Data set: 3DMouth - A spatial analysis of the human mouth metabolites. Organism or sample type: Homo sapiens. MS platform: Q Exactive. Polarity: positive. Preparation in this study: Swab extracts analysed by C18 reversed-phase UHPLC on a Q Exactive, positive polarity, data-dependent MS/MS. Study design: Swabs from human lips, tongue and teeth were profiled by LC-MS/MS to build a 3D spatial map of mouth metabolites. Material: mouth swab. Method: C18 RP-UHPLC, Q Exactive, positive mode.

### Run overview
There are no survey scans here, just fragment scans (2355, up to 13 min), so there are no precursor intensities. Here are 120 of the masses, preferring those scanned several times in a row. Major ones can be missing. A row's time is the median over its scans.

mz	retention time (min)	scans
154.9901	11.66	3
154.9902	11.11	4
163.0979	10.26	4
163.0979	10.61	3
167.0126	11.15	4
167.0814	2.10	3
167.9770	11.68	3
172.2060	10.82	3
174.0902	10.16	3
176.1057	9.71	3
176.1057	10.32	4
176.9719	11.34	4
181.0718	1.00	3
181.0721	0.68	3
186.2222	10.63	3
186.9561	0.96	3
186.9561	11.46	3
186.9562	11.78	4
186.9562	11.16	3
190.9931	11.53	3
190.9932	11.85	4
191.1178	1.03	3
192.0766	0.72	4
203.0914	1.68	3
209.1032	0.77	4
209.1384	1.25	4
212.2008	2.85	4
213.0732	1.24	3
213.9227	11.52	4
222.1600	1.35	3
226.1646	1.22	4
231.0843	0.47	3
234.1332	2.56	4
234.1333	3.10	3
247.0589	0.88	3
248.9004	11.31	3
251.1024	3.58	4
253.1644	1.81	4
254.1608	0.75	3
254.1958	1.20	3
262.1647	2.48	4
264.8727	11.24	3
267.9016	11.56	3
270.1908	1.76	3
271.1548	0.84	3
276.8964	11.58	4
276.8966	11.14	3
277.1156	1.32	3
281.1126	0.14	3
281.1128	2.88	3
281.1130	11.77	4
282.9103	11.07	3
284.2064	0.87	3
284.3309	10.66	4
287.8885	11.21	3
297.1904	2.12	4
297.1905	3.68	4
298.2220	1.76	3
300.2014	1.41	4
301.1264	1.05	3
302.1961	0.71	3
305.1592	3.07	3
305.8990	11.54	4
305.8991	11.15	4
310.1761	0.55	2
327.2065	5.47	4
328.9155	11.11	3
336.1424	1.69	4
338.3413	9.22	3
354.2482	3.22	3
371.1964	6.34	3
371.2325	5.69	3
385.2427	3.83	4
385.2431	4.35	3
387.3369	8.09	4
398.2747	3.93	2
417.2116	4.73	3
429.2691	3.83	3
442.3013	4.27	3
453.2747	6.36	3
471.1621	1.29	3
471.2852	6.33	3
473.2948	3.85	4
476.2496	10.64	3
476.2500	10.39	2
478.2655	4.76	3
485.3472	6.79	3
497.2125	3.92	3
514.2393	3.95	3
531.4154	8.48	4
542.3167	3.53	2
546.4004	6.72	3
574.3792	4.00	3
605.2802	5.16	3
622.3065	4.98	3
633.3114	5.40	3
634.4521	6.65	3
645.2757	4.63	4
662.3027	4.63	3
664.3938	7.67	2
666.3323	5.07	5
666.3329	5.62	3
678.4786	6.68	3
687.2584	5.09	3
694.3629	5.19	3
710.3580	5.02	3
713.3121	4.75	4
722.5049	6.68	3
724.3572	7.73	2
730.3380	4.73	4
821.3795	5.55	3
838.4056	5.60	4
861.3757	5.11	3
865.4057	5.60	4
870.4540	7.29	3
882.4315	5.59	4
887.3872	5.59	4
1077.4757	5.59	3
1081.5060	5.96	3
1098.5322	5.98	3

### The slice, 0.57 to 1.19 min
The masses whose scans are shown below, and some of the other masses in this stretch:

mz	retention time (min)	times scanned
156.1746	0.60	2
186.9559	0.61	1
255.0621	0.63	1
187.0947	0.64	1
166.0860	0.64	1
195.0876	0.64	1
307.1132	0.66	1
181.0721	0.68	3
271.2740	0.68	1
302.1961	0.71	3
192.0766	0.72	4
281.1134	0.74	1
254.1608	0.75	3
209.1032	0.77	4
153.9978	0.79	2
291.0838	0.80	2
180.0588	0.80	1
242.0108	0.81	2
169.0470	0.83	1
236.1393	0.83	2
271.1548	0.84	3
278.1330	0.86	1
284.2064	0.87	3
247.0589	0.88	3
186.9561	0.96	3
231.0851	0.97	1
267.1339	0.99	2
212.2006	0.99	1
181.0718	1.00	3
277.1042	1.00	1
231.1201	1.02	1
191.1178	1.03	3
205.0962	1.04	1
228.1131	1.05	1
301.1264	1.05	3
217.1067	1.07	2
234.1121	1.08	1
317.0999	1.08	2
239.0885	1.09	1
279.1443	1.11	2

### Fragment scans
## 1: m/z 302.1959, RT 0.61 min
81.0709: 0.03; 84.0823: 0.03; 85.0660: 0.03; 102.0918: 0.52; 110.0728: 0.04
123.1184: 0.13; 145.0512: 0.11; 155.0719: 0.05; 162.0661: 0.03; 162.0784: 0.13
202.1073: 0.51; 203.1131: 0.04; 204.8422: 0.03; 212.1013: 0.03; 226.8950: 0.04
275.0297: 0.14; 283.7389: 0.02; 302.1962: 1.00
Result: Tentatively CC1(C)CC(O)CC(C)(C)N1CCOC(=O)CCC(=O)O (C15H27NO5, [M+H]+).
Chance of each structure for C15H27NO5 [M+H]+: CC1(C)CC(O)CC(C)(C)N1CCOC(=O)CCC(=O)O: 52% | something else: 48%
Peaks: 81.0709 C6H9+ | 84.0823 C5H10N+ | 85.0660 C5H9O+ | 102.0918 C5H12NO+ | 123.1184 C9H15+ | 145.0512 C6H9O4+ | 162.0784 C6H12NO4+ | 202.1073 C9H16NO4+ | 302.1962 precursor

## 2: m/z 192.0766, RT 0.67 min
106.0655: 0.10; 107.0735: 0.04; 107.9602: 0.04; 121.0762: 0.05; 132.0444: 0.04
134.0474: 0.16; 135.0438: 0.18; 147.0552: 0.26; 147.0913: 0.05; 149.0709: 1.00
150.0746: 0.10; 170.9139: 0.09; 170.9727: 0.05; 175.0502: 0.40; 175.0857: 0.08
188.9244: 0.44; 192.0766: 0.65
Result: Ion C9H10N3O2+, likely [M+H]+ of C9H9N3O2; structure open.
Peaks: 106.0655 C7H8N+ (loss of C2H2N2O2) | 121.0762 C7H9N2+ (loss of C2HNO2) | 132.0444 C8H6NO+ (loss of CH4N2O) | 135.0438 C8H7O2+ (loss of CH3N3) | 147.0552 C8H7N2O+ (loss of CH3NO) | 149.0709 C8H9N2O+ (loss of HNCO) | 175.0502 C9H7N2O2+ (loss of NH3) | 192.0766 precursor

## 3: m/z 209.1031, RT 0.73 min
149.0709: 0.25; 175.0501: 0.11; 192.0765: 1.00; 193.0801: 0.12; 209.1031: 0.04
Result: Appears at about the same time as scan 2, and the two masses fit one molecule, C9H9N3O2, as [M+H]+ there and [M+NH4]+ here. That would make the ion C9H13N4O2+.
Chance of each structure: [3-(carbamoylamino)-4-methylphenyl]urea, Cc1ccc(NC(N)=O)cc1NC(N)=O as [M+H]+: 19% | [3-(carbamoylamino)-2-methylphenyl]urea, Cc1c(NC(N)=O)cccc1NC(N)=O as [M+H]+: 6% | (3-isocyanato-4-methylphenyl)urea, Cc1ccc(NC(N)=O)cc1N=C=O as [M+NH4]+: 5% | something else: 70%
Peaks: 149.0709 C8H9N2O+ (loss of CH4N2O) | 192.0765 C9H10N3O2+ (loss of NH3) | 209.1031 precursor

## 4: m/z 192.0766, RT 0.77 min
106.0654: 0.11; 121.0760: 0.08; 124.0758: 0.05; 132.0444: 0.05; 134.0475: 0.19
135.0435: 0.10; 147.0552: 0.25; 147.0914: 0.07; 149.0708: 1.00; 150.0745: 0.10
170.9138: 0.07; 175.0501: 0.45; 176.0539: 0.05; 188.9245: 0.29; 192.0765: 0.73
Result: Ion C9H10N3O2+, likely [M+H]+ of C9H9N3O2; structure open.
Peaks: 106.0654 C7H8N+ (loss of C2H2N2O2) | 121.0760 C7H9N2+ (loss of C2HNO2) | 124.0758 C7H10NO+ (loss of C2N2O) | 132.0444 C8H6NO+ (loss of CH4N2O) | 135.0435 C8H7O2+ (loss of CH3N3) | 147.0552 C8H7N2O+ (loss of CH3NO) | 149.0708 C8H9N2O+ (loss of HNCO) | 175.0501 C9H7N2O2+ (loss of NH3) | 192.0765 precursor

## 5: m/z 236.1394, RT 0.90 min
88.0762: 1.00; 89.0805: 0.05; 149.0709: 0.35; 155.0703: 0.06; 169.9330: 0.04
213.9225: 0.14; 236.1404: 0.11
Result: Ion C12H18N3O2+, likely [M+H]+ of C12H17N3O2; structure open.
Chance of each structure for C12H17N3O2 [M+H]+: N-(3-amino-4-methylphenyl)morpholine-4-carboxamide, Cc1ccc(NC(=O)N2CCOCC2)cc1N: 23% | N-(5-amino-2-methylphenyl)morpholine-4-carboxamide, Cc1ccc(N)cc1NC(=O)N1CCOCC1: 5% | something else: 72%
Peaks: 88.0762 C4H10NO+ | 149.0709 C8H9N2O+ (loss of C4H9NO) | 236.1404 precursor

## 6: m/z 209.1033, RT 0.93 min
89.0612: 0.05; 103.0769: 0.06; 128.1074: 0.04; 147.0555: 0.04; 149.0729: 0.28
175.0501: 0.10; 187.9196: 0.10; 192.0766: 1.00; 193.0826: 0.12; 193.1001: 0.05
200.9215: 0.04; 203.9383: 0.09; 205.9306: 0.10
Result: This mass peaks at the same time as that of scan 2, and together they fit one molecule, C9H9N3O2, as [M+H]+ there and [M+NH4]+ here. So this ion is probably C9H13N4O2+.
Chance of each structure: [3-(carbamoylamino)-4-methylphenyl]urea, Cc1ccc(NC(N)=O)cc1NC(N)=O as [M+H]+: 19% | [3-(carbamoylamino)-2-methylphenyl]urea, Cc1c(NC(N)=O)cccc1NC(N)=O as [M+H]+: 6% | (3-isocyanato-4-methylphenyl)urea, Cc1ccc(NC(N)=O)cc1N=C=O as [M+NH4]+: 5% | something else: 70%
Peaks: 103.0769 C5H11O2+ | 147.0555 C8H7N2O+ (loss of CH6N2O) | 149.0729 C8H9N2O+ (loss of CH4N2O) | 192.0766 C9H10N3O2+ (loss of NH3)

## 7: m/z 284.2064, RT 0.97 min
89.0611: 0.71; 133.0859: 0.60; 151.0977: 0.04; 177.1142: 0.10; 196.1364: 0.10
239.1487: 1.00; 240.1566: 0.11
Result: Tentatively 3,6,9,12,15-Pentaoxaheptadecan-1-ol, CCOCCOCCOCCOCCOCCO (C12H26O6, [M+NH4]+). Class: Organooxygen compounds.
Chance of each structure for C12H26O6 [M+NH4]+: 3,6,9,12,15-Pentaoxaheptadecan-1-ol, CCOCCOCCOCCOCCOCCO: 55% | something else: 45%
Peaks: 89.0611 C4H9O2+ | 151.0977 C6H15O4+ | 239.1487 C10H23O6+ (loss of C2H7N)

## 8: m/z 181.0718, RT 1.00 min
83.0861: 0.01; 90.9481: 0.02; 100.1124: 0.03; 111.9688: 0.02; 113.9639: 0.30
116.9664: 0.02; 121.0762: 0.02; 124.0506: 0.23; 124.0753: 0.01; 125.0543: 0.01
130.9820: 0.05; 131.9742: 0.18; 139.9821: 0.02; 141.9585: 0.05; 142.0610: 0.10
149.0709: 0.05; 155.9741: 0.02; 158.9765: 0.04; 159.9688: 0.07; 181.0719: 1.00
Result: Ion formula C7H9N4O2+; adduct and structure open.

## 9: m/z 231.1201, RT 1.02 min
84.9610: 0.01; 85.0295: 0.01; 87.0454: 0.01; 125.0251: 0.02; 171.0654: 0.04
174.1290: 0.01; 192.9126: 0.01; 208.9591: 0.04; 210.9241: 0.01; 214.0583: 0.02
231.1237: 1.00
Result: Ion formula probably C9H20NaO5+.

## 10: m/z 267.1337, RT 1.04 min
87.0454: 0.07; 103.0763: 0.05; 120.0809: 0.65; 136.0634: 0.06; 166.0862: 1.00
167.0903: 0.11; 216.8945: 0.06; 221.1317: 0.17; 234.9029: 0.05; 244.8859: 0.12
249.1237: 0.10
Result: [M+H]+ of C13H18N2O4; probably H-Thr-Phe-OH, CC(O)C(N)C(=O)NC(Cc1ccccc1)C(=O)O or a near isomer. Class: Carboxylic acids and derivatives.
Peaks: 87.0454 C4H7O2+ | 103.0763 C5H11O2+ | 120.0809 C8H10N+ | 166.0862 C9H12NO2+ | 249.1237 C13H17N2O3+ (loss of H2O)

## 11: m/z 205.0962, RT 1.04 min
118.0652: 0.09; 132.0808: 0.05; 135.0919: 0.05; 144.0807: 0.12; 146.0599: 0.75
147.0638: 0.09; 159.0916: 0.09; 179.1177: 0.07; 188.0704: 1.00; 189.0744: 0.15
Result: [M+H]+ of C11H12N2O2, probably Tryptophan, NC(Cc1c[nH]c2ccccc12)C(=O)O. Class: Indoles and derivatives.
Chance of each structure for C11H12N2O2 [M+H]+: Tryptophan, NC(Cc1c[nH]c2ccccc12)C(=O)O: 84% | something else: 16%
Peaks: 118.0652 C8H8N+ (loss of C3H5NO2) | 132.0808 C9H10N+ (loss of C2H3NO2) | 135.0919 C8H11N2+ (loss of C3H2O2) | 144.0807 C10H10N+ (loss of CH3NO2) | 146.0599 C9H8NO+ (loss of C2H5NO) | 159.0916 C10H11N2+ tryptophan immonium | 188.0704 C11H10NO2+ (loss of NH3)

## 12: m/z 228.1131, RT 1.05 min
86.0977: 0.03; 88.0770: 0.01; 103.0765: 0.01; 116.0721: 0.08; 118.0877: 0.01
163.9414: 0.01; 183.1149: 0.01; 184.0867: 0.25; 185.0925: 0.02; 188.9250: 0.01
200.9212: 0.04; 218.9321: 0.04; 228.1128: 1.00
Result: Ion formula probably C13H14N3O+.
Peaks: 184.0867 C11H10N3+ (loss of C2H4O) | 228.1128 precursor

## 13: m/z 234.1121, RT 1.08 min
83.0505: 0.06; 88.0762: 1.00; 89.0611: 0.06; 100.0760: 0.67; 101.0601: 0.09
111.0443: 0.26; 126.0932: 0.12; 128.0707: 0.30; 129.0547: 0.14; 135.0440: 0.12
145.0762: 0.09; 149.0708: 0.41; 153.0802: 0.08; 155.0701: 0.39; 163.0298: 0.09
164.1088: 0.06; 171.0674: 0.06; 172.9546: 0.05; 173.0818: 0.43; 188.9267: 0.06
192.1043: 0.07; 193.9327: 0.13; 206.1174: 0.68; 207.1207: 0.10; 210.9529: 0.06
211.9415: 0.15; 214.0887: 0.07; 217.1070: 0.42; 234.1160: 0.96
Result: Ion formula probably C13H16NO3+.
Peaks: 83.0505 C5H7O+ | 88.0762 C4H10NO+ | 100.0760 C5H10NO+ | 101.0601 C5H9O2+ | 111.0443 C6H7O2+ | 126.0932 C7H12NO+ | 128.0707 C6H10NO2+ | 129.0547 C6H9O3+ | 135.0440 C8H7O2+ (loss of C5H9NO) | 164.1088 C10H14NO+ (loss of C3H2O2) | 192.1043 C11H14NO2+ (loss of C2H2O) | 206.1174 C12H16NO2+ (loss of CO)

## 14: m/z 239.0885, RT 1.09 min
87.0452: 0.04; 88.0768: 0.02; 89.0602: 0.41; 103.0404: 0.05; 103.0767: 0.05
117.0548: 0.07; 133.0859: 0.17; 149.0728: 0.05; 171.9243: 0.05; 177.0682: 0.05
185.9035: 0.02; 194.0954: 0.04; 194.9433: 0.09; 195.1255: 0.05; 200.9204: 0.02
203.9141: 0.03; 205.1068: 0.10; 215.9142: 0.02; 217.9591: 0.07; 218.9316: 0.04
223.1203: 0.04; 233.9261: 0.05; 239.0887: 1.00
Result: Tentatively Lactone G (AA-DEG), O=C1CCCCC(=O)OCCOCCO1 (C10H16O5, [M+Na]+). Another ion of the same compound would help confirm this.
Peaks: 87.0452 C4H7O2+ | 89.0602 C4H9O2+ | 103.0404 C4H7O3+ | 103.0767 C5H11O2+ | 117.0548 C5H9O3+ | 239.0887 precursor

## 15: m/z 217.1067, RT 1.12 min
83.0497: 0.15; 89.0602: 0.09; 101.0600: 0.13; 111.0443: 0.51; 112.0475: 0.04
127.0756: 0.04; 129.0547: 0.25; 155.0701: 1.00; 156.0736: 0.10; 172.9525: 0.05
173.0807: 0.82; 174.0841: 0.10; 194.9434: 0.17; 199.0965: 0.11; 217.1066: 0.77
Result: Ion formula C10H17O5+; adduct and structure open. May be an in-source fragment.
Peaks: 83.0497 C5H7O+ | 89.0602 C4H9O2+ | 101.0600 C5H9O2+ | 111.0443 C6H7O2+ | 127.0756 C7H11O2+ (loss of C3H6O3) | 129.0547 C6H9O3+ (loss of C4H8O2) | 173.0807 C8H13O4+ (loss of C2H4O) | 199.0965 C10H15O4+ (loss of H2O) | 217.1066 precursor

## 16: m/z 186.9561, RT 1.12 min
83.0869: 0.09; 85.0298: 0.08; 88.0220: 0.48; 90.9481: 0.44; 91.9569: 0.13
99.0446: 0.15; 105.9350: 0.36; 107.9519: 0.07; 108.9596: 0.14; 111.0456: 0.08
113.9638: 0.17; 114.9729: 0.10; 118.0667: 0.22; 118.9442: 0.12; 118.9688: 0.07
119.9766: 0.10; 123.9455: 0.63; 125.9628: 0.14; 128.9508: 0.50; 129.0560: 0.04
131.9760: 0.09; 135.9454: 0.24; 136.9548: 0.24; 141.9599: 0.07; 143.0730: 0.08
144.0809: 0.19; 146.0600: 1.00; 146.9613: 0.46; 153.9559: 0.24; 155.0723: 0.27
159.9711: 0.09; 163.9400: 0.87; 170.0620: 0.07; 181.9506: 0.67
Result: Likely inorganic or metal-containing ion.

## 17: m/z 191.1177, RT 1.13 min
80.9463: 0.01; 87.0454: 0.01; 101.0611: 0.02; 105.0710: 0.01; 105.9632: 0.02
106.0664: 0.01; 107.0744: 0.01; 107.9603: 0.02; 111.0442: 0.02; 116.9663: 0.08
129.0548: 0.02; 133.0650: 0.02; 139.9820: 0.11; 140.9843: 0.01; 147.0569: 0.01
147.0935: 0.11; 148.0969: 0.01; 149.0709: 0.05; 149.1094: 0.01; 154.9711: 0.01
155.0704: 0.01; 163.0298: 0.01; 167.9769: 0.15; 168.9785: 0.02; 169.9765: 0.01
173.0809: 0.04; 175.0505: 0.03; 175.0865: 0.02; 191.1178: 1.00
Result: Ion formula probably C11H15N2O+. A better scan would help confirm this.

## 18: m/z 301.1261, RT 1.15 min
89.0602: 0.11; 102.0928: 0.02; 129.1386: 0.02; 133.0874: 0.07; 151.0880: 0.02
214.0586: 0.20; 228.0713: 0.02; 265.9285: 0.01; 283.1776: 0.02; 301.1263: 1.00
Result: Ion C13H18N4NaO3+, likely [M+Na]+ of C13H18N4O3; structure open. Another ion of the same compound would help confirm this.
Peaks: 102.0928 C5H12NO+ | 151.0880 C8H11N2O+ | 214.0586 C9H9N3NaO2+ (loss of C4H9NO) | 301.1263 precursor

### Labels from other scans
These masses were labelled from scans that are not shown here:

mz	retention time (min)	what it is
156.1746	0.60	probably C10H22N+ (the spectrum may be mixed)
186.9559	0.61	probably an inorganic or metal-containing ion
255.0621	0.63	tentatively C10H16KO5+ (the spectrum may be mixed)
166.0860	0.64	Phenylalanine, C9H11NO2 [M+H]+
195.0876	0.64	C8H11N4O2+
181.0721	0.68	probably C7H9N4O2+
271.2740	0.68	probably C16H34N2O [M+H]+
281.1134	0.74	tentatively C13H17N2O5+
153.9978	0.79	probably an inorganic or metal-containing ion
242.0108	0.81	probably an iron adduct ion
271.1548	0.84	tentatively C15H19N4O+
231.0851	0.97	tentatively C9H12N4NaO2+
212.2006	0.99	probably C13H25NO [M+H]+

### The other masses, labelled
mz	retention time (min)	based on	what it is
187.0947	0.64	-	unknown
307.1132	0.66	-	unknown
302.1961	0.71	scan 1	tentatively CC1(C)CC(O)CC(C)(C)N1CCOC(=O)CCC(=O)O, C15H27NO5 [M+H]+, usually a lab contaminant
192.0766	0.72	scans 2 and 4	probably C9H9N3O2 [M+H]+
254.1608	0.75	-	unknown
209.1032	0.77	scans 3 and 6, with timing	probably [M+NH4]+ of the molecule that gives 192.0766 (C9H9N3O2)
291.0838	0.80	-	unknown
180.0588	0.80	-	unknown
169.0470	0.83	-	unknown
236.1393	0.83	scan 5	probably C12H17N3O2 [M+H]+
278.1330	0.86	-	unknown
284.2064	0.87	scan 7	tentatively 3,6,9,12,15-Pentaoxaheptadecan-1-ol, C12H26O6 [M+NH4]+, usually a lab contaminant
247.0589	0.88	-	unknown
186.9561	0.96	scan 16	probably an inorganic or metal-containing ion
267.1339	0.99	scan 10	likely H-Thr-Phe-OH or an isomer, C13H18N2O4 [M+H]+
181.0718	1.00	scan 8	probably C7H9N4O2+
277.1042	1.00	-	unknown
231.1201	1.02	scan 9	tentatively C9H20NaO5+
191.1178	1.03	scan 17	tentatively C11H15N2O+
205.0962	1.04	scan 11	likely Tryptophan, C11H12N2O2 [M+H]+
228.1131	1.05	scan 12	tentatively C13H14N3O+
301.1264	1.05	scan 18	probably C13H18N4O3 [M+Na]+
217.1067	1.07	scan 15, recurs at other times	C10H17O5+ (perhaps background, or a peak's tail)
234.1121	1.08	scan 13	tentatively C13H16NO3+
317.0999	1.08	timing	probably [M+K]+ of the molecule that gives 301.1264 (C13H18N4O3)
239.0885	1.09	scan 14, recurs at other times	tentatively Lactone G (AA-DEG), C10H16O5 [M+Na]+, usually a lab contaminant (perhaps background, or a peak's tail)
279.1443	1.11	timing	probably [M+H]+ of the molecule that gives 301.1264 (C13H18N4O3)

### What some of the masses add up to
- At 0.72 min, 2 masses probably come from one molecule, C9H9N3O2: 192.0766 [M+H]+ and 209.1032 [M+NH4]+.
- At 1.05 min, 3 masses probably come from one molecule, C13H18N4O3: 301.1264 [M+Na]+, 279.1443 [M+H]+ and 317.0999 [M+K]+.